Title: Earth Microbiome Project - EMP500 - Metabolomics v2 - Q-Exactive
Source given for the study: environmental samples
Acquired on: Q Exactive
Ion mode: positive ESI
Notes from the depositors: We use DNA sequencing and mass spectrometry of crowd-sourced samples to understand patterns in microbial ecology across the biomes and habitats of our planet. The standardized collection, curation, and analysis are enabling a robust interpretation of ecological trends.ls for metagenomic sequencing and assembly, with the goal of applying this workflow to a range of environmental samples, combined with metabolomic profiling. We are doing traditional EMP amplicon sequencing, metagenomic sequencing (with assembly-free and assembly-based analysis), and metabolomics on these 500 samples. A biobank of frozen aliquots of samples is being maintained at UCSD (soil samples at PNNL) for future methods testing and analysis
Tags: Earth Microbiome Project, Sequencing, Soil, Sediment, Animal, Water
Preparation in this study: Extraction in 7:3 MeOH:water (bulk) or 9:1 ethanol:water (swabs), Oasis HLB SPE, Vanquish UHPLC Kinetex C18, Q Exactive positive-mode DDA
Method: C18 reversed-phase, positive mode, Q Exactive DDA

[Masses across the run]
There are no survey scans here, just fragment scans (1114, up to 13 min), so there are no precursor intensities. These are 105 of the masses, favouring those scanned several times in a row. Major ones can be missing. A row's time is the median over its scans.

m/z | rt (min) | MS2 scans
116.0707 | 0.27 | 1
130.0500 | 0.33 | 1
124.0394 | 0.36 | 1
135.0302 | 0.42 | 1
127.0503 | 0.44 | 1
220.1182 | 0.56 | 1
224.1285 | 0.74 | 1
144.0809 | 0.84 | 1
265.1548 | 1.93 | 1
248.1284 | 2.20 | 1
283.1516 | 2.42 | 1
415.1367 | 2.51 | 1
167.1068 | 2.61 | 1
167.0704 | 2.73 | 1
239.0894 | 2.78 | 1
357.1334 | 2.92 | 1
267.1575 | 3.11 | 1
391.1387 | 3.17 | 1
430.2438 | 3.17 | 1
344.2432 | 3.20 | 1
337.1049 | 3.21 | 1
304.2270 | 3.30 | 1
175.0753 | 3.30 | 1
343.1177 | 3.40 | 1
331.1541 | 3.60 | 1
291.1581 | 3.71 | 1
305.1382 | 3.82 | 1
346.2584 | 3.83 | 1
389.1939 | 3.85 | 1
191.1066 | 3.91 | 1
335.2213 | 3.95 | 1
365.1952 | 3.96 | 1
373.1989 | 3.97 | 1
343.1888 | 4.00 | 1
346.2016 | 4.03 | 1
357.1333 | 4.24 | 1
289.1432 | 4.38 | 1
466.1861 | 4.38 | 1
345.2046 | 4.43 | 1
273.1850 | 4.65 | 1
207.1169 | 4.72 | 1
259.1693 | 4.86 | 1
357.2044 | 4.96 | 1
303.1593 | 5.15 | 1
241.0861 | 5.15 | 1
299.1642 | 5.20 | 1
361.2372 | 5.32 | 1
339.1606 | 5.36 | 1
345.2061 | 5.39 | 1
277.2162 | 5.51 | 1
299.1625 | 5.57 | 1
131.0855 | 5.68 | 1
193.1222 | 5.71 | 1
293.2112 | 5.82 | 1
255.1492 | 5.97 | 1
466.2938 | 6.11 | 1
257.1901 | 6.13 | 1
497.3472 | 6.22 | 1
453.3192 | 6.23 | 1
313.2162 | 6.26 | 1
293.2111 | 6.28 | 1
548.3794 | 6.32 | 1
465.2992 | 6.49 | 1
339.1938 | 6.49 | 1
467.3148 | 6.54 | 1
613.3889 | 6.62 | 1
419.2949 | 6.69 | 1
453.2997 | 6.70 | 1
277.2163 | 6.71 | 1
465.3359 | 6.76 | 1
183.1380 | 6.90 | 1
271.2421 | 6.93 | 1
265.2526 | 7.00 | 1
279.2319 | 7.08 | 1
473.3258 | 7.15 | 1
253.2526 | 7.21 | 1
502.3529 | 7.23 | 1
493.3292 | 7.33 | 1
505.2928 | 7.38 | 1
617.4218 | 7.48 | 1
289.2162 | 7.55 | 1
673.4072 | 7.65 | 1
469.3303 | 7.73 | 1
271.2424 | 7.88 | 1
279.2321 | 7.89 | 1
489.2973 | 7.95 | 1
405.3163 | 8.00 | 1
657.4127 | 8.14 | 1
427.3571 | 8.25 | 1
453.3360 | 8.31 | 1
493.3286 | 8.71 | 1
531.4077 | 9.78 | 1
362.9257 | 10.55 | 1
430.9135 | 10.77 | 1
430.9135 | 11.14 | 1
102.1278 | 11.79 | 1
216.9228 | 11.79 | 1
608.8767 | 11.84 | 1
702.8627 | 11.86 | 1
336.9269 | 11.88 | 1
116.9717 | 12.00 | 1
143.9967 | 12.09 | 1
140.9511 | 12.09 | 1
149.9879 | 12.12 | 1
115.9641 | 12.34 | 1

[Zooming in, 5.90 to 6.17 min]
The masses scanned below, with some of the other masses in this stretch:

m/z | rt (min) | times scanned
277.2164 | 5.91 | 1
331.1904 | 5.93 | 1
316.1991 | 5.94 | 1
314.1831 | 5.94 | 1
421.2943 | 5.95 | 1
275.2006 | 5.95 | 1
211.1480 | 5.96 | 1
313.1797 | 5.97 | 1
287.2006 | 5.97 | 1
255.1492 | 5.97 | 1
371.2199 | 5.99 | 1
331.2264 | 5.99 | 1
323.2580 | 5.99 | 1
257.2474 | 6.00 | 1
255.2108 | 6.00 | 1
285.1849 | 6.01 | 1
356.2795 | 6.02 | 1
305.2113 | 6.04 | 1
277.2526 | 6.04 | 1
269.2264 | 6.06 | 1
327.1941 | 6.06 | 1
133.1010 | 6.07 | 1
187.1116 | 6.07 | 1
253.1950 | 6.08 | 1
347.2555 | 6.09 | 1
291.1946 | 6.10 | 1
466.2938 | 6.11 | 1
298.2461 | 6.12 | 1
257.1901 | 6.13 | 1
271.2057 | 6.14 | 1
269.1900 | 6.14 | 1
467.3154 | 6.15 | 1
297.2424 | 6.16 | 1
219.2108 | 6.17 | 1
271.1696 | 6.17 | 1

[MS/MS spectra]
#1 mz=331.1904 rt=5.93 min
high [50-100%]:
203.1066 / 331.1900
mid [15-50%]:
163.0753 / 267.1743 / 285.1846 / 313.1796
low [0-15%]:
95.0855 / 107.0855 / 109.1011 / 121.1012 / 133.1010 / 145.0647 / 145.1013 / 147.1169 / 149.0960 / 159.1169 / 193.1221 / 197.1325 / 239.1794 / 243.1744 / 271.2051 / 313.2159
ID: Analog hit: 7-hydroxy-1,4a-dimethyl-9-oxo-7-propan-2-yl-2,3,4,4b,5,6,10,10a-octahydrophenanthrene-1-carboxylic acid | CC(C)C1(O)C=C2C(=O)CC3C(C)(C(=O)O)CCCC3(C)C2CC1 | [M+H-H2O]+ | delta +13.9793 | +O -H2. Ion formula C20H27O4+. The scaffold is a hypothesis.
Annotated peaks: 331.1900: C20H27O4+ (precursor); 313.1796: C20H25O3+; 285.1846: C19H25O2+; 267.1743: C19H23O+; 243.1744: C17H23O+; 203.1066: C13H15O2+; 197.1325: C15H17+; 163.0753: C10H11O2+; 149.0960: C10H13O+; 109.1011: C8H13+; 107.0855: C8H11+; 95.0855: C7H11+

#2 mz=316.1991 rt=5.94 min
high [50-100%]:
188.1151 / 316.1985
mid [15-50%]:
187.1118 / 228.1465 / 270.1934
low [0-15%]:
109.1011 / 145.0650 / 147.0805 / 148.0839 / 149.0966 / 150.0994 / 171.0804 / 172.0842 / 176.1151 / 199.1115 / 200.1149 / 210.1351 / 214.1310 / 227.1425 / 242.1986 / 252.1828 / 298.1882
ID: Best ion formula, uncertain: C20H27O3+. What was isolated is the M+1 isotope of that ion.

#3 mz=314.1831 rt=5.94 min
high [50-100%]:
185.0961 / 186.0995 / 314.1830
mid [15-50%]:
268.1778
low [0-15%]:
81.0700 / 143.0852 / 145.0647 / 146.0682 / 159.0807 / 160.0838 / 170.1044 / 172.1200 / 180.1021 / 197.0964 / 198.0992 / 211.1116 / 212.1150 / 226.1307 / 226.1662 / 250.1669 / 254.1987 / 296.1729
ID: Best ion formula, uncertain: C20H25O3+. What was isolated is the M+1 isotope of that ion.

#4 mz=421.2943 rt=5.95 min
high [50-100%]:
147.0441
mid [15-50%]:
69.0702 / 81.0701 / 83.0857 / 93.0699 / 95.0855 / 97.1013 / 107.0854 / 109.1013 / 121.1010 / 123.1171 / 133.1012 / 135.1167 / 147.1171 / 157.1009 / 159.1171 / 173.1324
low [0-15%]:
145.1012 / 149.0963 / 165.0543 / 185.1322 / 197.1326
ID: Ion C25H41O5+, likely [M+H]+ of C25H40O5; structure open. (p = 0.92).
Annotated peaks: 197.1326: C15H17+; 185.1322: C14H17+; 165.0543: C9H9O3+; 149.0963: C10H13O+; 147.0441: C9H7O2+; 123.1171: C9H15+; 109.1013: C8H13+; 107.0854: C8H11+; 97.1013: C7H13+; 95.0855: C7H11+; 93.0699: C7H9+; 83.0857: C6H11+; 81.0701: C6H9+; 69.0702: C5H9+

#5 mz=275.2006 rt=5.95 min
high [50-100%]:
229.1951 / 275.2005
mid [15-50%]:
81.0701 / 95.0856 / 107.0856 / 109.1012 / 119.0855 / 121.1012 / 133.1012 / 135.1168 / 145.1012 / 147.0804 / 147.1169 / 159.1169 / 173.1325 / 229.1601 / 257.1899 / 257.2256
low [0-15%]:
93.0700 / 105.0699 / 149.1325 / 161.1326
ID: Composition C18H27O2+; not identified further. (p = 1.00).
Annotated peaks: 275.2005: C18H27O2+ (precursor); 257.1899: C18H25O+; 229.1951: C17H25+; 161.1326: C12H17+; 149.1325: C11H17+; 147.0804: C10H11O+; 119.0855: C9H11+; 109.1012: C8H13+; 107.0856: C8H11+; 105.0699: C8H9+; 95.0856: C7H11+; 93.0700: C7H9+; 81.0701: C6H9+

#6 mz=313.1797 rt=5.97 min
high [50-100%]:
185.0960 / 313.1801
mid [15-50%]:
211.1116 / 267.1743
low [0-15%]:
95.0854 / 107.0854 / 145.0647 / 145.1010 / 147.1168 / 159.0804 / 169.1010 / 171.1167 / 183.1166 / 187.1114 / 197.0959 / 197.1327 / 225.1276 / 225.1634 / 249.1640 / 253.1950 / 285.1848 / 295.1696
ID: Composition C20H25O3+; not identified further. (p = 1.00).
Annotated peaks: 313.1801: C20H25O3+ (precursor); 267.1743: C19H23O+; 225.1276: C16H17O+; 211.1116: C15H15O+; 197.0959: C14H13O+; 185.0960: C13H13O+; 159.0804: C11H11O+; 145.0647: C10H9O+

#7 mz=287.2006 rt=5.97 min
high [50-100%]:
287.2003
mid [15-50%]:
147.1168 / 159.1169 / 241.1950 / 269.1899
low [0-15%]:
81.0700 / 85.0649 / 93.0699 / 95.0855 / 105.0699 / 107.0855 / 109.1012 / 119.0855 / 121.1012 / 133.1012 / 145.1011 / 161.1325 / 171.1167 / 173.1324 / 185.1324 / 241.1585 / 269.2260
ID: Composition C19H27O2+; not identified further. (p = 1.00).
Annotated peaks: 287.2003: C19H27O2+ (precursor); 269.1899: C19H25O+; 241.1950: C18H25+; 241.1585: C17H21O+; 185.1324: C14H17+; 161.1325: C12H17+; 119.0855: C9H11+; 109.1012: C8H13+; 107.0855: C8H11+; 105.0699: C8H9+; 95.0855: C7H11+; 93.0699: C7H9+; 85.0649: C5H9O+; 81.0700: C6H9+

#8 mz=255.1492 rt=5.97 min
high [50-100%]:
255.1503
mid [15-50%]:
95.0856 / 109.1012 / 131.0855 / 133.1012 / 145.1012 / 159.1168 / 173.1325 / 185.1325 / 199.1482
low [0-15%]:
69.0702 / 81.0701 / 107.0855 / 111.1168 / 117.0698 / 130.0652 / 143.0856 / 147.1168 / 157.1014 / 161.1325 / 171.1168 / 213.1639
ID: Best ion formula, uncertain: C16H19N2O+. (p = 0.52).
Annotated peaks: 255.1503: C16H19N2O+ (precursor); 199.1482: C15H19+; 185.1325: C14H17+; 161.1325: C12H17+; 143.0856: C11H11+; 130.0652: C9H8N+; 117.0698: C9H9+; 111.1168: C8H15+; 109.1012: C8H13+; 107.0855: C8H11+; 95.0856: C7H11+; 81.0701: C6H9+; 69.0702: C5H9+

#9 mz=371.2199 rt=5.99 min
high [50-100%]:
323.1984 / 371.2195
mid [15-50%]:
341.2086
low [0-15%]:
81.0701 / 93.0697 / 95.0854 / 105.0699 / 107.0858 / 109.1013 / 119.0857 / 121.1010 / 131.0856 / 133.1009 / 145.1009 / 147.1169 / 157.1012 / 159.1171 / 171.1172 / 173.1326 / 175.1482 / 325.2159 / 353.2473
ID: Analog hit: 6-acetyloxy-7-ethenyl-1,4a,7-trimethyl-3,4,4b,5,6,8,10,10a-octahydro-2H-phenanthrene-1-carboxylic acid | C=CC1(C)CC2=CCC3C(C)(C(=O)O)CCCC3(C)C2CC1OC(C)=O | [M+Na]+ | delta -12.0000 | -C. That gives C21H32O4 ([M+Na]+). The link is tentative.
Annotated peaks: 371.2195: C21H32NaO4+ (precursor); 341.2086: C20H30NaO3+; 323.1984: C20H28NaO2+; 175.1482: C13H19+; 119.0857: C9H11+; 109.1013: C8H13+; 107.0858: C8H11+; 105.0699: C8H9+; 95.0854: C7H11+; 93.0697: C7H9+; 81.0701: C6H9+

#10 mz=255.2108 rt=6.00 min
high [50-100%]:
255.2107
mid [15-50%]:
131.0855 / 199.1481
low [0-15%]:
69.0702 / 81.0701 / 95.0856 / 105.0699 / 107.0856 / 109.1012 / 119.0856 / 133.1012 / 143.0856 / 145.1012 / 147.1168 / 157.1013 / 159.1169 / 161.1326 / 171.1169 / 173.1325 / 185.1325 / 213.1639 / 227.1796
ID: Composition C19H27+; not identified further. (p = 1.00).
Annotated peaks: 255.2107: C19H27+ (precursor); 227.1796: C17H23+; 213.1639: C16H21+; 199.1481: C15H19+; 185.1325: C14H17+; 161.1326: C12H17+; 143.0856: C11H11+; 119.0856: C9H11+; 109.1012: C8H13+; 107.0856: C8H11+; 105.0699: C8H9+; 95.0856: C7H11+; 81.0701: C6H9+; 69.0702: C5H9+

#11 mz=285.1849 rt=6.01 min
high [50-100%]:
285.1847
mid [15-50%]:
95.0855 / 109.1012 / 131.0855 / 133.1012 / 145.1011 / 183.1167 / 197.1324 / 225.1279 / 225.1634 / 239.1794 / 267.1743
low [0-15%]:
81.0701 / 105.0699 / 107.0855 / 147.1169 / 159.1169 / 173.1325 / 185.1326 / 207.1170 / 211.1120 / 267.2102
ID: Composition C19H25O2+; not identified further. (p = 1.00).
Annotated peaks: 285.1847: C19H25O2+ (precursor); 267.1743: C19H23O+; 239.1794: C18H23+; 225.1634: C17H21+; 225.1279: C16H17O+; 211.1120: C15H15O+; 207.1170: C16H15+; 197.1324: C15H17+; 185.1326: C14H17+; 183.1167: C14H15+; 109.1012: C8H13+; 107.0855: C8H11+; 105.0699: C8H9+; 95.0855: C7H11+; 81.0701: C6H9+

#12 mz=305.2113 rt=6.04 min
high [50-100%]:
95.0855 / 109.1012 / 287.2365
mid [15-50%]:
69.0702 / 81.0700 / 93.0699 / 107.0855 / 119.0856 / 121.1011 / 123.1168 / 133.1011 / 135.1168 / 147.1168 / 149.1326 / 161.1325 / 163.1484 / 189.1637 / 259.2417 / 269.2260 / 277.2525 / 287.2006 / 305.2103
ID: Composition C19H29O3+; not identified further. (p = 0.99).
Annotated peaks: 305.2103: C19H29O3+ (precursor); 287.2006: C19H27O2+; 189.1637: C14H21+; 163.1484: C12H19+; 161.1325: C12H17+; 149.1326: C11H17+; 123.1168: C9H15+; 119.0856: C9H11+; 109.1012: C8H13+; 107.0855: C8H11+; 95.0855: C7H11+; 93.0699: C7H9+; 81.0700: C6H9+; 69.0702: C5H9+

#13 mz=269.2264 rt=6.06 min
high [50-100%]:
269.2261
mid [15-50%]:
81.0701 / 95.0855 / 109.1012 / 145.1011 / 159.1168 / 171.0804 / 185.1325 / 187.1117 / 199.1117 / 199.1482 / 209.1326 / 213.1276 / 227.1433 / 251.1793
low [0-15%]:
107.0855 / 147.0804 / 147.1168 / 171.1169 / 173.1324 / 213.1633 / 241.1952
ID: Best ion formula, uncertain: C20H29+. (p = 0.66).
Annotated peaks: 269.2261: C20H29+ (precursor); 241.1952: C18H25+; 213.1633: C16H21+; 199.1482: C15H19+; 185.1325: C14H17+; 109.1012: C8H13+; 107.0855: C8H11+; 95.0855: C7H11+; 81.0701: C6H9+

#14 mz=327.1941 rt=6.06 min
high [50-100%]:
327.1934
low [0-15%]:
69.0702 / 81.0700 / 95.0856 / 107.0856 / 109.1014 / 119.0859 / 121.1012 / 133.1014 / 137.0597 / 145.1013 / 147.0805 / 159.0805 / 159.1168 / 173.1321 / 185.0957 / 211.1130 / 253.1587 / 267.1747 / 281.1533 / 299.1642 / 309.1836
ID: Best ion formula, uncertain: C19H28NaO3+. This ion alone may not settle the call. (p = 0.81).
Annotated peaks: 327.1934: C19H28NaO3+ (precursor); 267.1747: C19H23O+; 253.1587: C18H21O+; 185.0957: C13H13O+; 159.0805: C11H11O+; 147.0805: C10H11O+; 137.0597: C8H9O2+; 119.0859: C9H11+; 109.1014: C8H13+; 107.0856: C8H11+; 95.0856: C7H11+; 81.0700: C6H9+; 69.0702: C5H9+

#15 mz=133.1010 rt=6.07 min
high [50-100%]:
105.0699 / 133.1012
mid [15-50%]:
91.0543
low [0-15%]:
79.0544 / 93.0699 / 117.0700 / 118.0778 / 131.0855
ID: Composition C10H13+; not identified further. (p = 1.00).
Annotated peaks: 105.0699: C8H9+; 93.0699: C7H9+; 91.0543: C7H7+

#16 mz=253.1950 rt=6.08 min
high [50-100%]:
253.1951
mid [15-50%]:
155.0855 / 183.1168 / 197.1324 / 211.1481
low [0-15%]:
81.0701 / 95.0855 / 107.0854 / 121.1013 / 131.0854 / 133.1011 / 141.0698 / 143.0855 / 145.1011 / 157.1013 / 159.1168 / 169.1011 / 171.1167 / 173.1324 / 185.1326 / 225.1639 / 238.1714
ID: Composition C19H25+; not identified further. (p = 1.00).
Annotated peaks: 253.1951: C19H25+ (precursor); 238.1714: C18H22+•; 225.1639: C17H21+; 211.1481: C16H19+; 197.1324: C15H17+; 185.1326: C14H17+; 183.1168: C14H15+; 169.1011: C13H13+; 155.0855: C12H11+; 143.0855: C11H11+; 141.0698: C11H9+; 107.0854: C8H11+; 95.0855: C7H11+; 81.0701: C6H9+

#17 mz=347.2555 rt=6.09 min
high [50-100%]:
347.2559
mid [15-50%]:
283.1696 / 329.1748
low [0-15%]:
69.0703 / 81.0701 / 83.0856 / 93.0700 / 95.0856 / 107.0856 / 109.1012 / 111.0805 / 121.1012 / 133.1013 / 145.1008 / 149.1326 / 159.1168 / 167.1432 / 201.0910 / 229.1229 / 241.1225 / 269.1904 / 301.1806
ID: Composition C20H36NaO3+; not identified further. This ion alone may not settle the call.

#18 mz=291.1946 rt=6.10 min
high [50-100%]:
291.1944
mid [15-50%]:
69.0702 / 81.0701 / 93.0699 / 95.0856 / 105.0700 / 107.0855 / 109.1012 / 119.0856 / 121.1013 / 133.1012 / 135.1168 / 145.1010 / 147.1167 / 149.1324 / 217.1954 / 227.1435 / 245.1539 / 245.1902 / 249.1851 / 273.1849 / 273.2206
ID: Best ion formula, uncertain: C18H27O3+. This scan alone may not settle the call. (p = 0.89).
Annotated peaks: 291.1944: C18H27O3+ (precursor); 273.1849: C18H25O2+; 249.1851: C16H25O2+; 245.1902: C17H25O+; 245.1539: C16H21O2+; 227.1435: C16H19O+; 217.1954: C16H25+; 149.1324: C11H17+; 119.0856: C9H11+; 109.1012: C8H13+; 107.0855: C8H11+; 105.0700: C8H9+; 95.0856: C7H11+; 93.0699: C7H9+; 81.0701: C6H9+; 69.0702: C5H9+

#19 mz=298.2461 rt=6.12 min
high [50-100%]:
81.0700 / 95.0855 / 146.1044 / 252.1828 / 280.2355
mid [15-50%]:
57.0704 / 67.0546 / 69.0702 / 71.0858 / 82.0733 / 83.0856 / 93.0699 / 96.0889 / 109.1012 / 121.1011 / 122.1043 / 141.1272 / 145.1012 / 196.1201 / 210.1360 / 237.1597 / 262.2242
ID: Best ion formula, uncertain: C18H33O3+. What was isolated is the M+1 isotope of that ion.

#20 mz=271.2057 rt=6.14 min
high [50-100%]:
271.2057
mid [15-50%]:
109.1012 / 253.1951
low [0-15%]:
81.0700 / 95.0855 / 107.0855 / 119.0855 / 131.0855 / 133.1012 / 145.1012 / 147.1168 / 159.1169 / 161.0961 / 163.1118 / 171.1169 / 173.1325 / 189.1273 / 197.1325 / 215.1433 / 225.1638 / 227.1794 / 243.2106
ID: Composition C19H27O+; not identified further. This scan alone may not settle the call. (p = 0.98).
Annotated peaks: 271.2057: C19H27O+ (precursor); 253.1951: C19H25+; 243.2106: C18H27+; 227.1794: C17H23+; 225.1638: C17H21+; 215.1433: C15H19O+; 197.1325: C15H17+; 189.1273: C13H17O+; 163.1118: C11H15O+; 161.0961: C11H13O+; 119.0855: C9H11+; 109.1012: C8H13+; 107.0855: C8H11+; 95.0855: C7H11+; 81.0700: C6H9+

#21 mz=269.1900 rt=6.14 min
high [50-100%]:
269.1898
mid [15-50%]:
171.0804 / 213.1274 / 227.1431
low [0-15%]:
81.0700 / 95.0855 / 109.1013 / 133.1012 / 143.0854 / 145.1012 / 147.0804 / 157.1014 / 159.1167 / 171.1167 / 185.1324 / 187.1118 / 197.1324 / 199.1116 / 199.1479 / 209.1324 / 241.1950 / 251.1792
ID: Composition C19H25O+; not identified further. (p = 1.00).
Annotated peaks: 269.1898: C19H25O+ (precursor); 251.1792: C19H23+; 241.1950: C18H25+; 227.1431: C16H19O+; 213.1274: C15H17O+; 209.1324: C16H17+; 199.1479: C15H19+; 199.1116: C14H15O+; 197.1324: C15H17+; 187.1118: C13H15O+; 185.1324: C14H17+; 171.0804: C12H11O+; 147.0804: C10H11O+; 143.0854: C11H11+; 109.1013: C8H13+; 95.0855: C7H11+; 81.0700: C6H9+

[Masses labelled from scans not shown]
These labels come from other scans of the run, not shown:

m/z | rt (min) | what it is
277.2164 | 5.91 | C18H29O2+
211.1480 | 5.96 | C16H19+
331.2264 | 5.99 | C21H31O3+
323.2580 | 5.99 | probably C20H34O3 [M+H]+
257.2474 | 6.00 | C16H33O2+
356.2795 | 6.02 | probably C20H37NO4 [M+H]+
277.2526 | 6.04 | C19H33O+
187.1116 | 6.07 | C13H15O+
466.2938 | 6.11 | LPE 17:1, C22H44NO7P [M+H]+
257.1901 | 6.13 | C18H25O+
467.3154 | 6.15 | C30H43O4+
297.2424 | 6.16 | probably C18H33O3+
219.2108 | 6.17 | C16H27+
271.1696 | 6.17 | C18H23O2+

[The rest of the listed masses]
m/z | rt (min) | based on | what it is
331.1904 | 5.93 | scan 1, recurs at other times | C20H27O4+ (perhaps background, or a peak's tail)
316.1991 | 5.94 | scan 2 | perhaps an isotope peak of C20H27O3+
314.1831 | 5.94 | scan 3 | perhaps an isotope peak of C20H25O3+
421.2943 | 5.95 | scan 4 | probably C25H40O5 [M+H]+
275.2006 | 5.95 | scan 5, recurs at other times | C18H27O2+ (perhaps background, or a peak's tail)
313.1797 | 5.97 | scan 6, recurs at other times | C20H25O3+ (perhaps background, or a peak's tail)
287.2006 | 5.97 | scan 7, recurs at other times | C19H27O2+ (perhaps background, or a peak's tail)
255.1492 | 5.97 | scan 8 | tentatively C16H19N2O+
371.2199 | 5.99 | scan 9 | probably C21H32O4 [M+Na]+
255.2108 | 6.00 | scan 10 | C19H27+
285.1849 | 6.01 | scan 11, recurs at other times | C19H25O2+ (perhaps background, or a peak's tail)
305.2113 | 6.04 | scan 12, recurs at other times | C19H29O3+ (perhaps background, or a peak's tail)
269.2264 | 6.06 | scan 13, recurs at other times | tentatively C20H29+ (perhaps background, or a peak's tail)
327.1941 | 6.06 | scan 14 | tentatively C19H28NaO3+
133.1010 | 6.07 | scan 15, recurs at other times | C10H13+ (perhaps background, or a peak's tail)
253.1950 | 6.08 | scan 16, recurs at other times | C19H25+ (perhaps background, or a peak's tail)
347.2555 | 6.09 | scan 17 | probably C20H36NaO3+
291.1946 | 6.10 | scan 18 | tentatively C18H27O3+
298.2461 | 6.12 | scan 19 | perhaps an isotope peak of C18H33O3+
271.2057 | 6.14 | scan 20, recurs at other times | probably C19H27O+ (perhaps background, or a peak's tail)
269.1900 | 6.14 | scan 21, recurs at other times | C19H25O+ (perhaps background, or a peak's tail)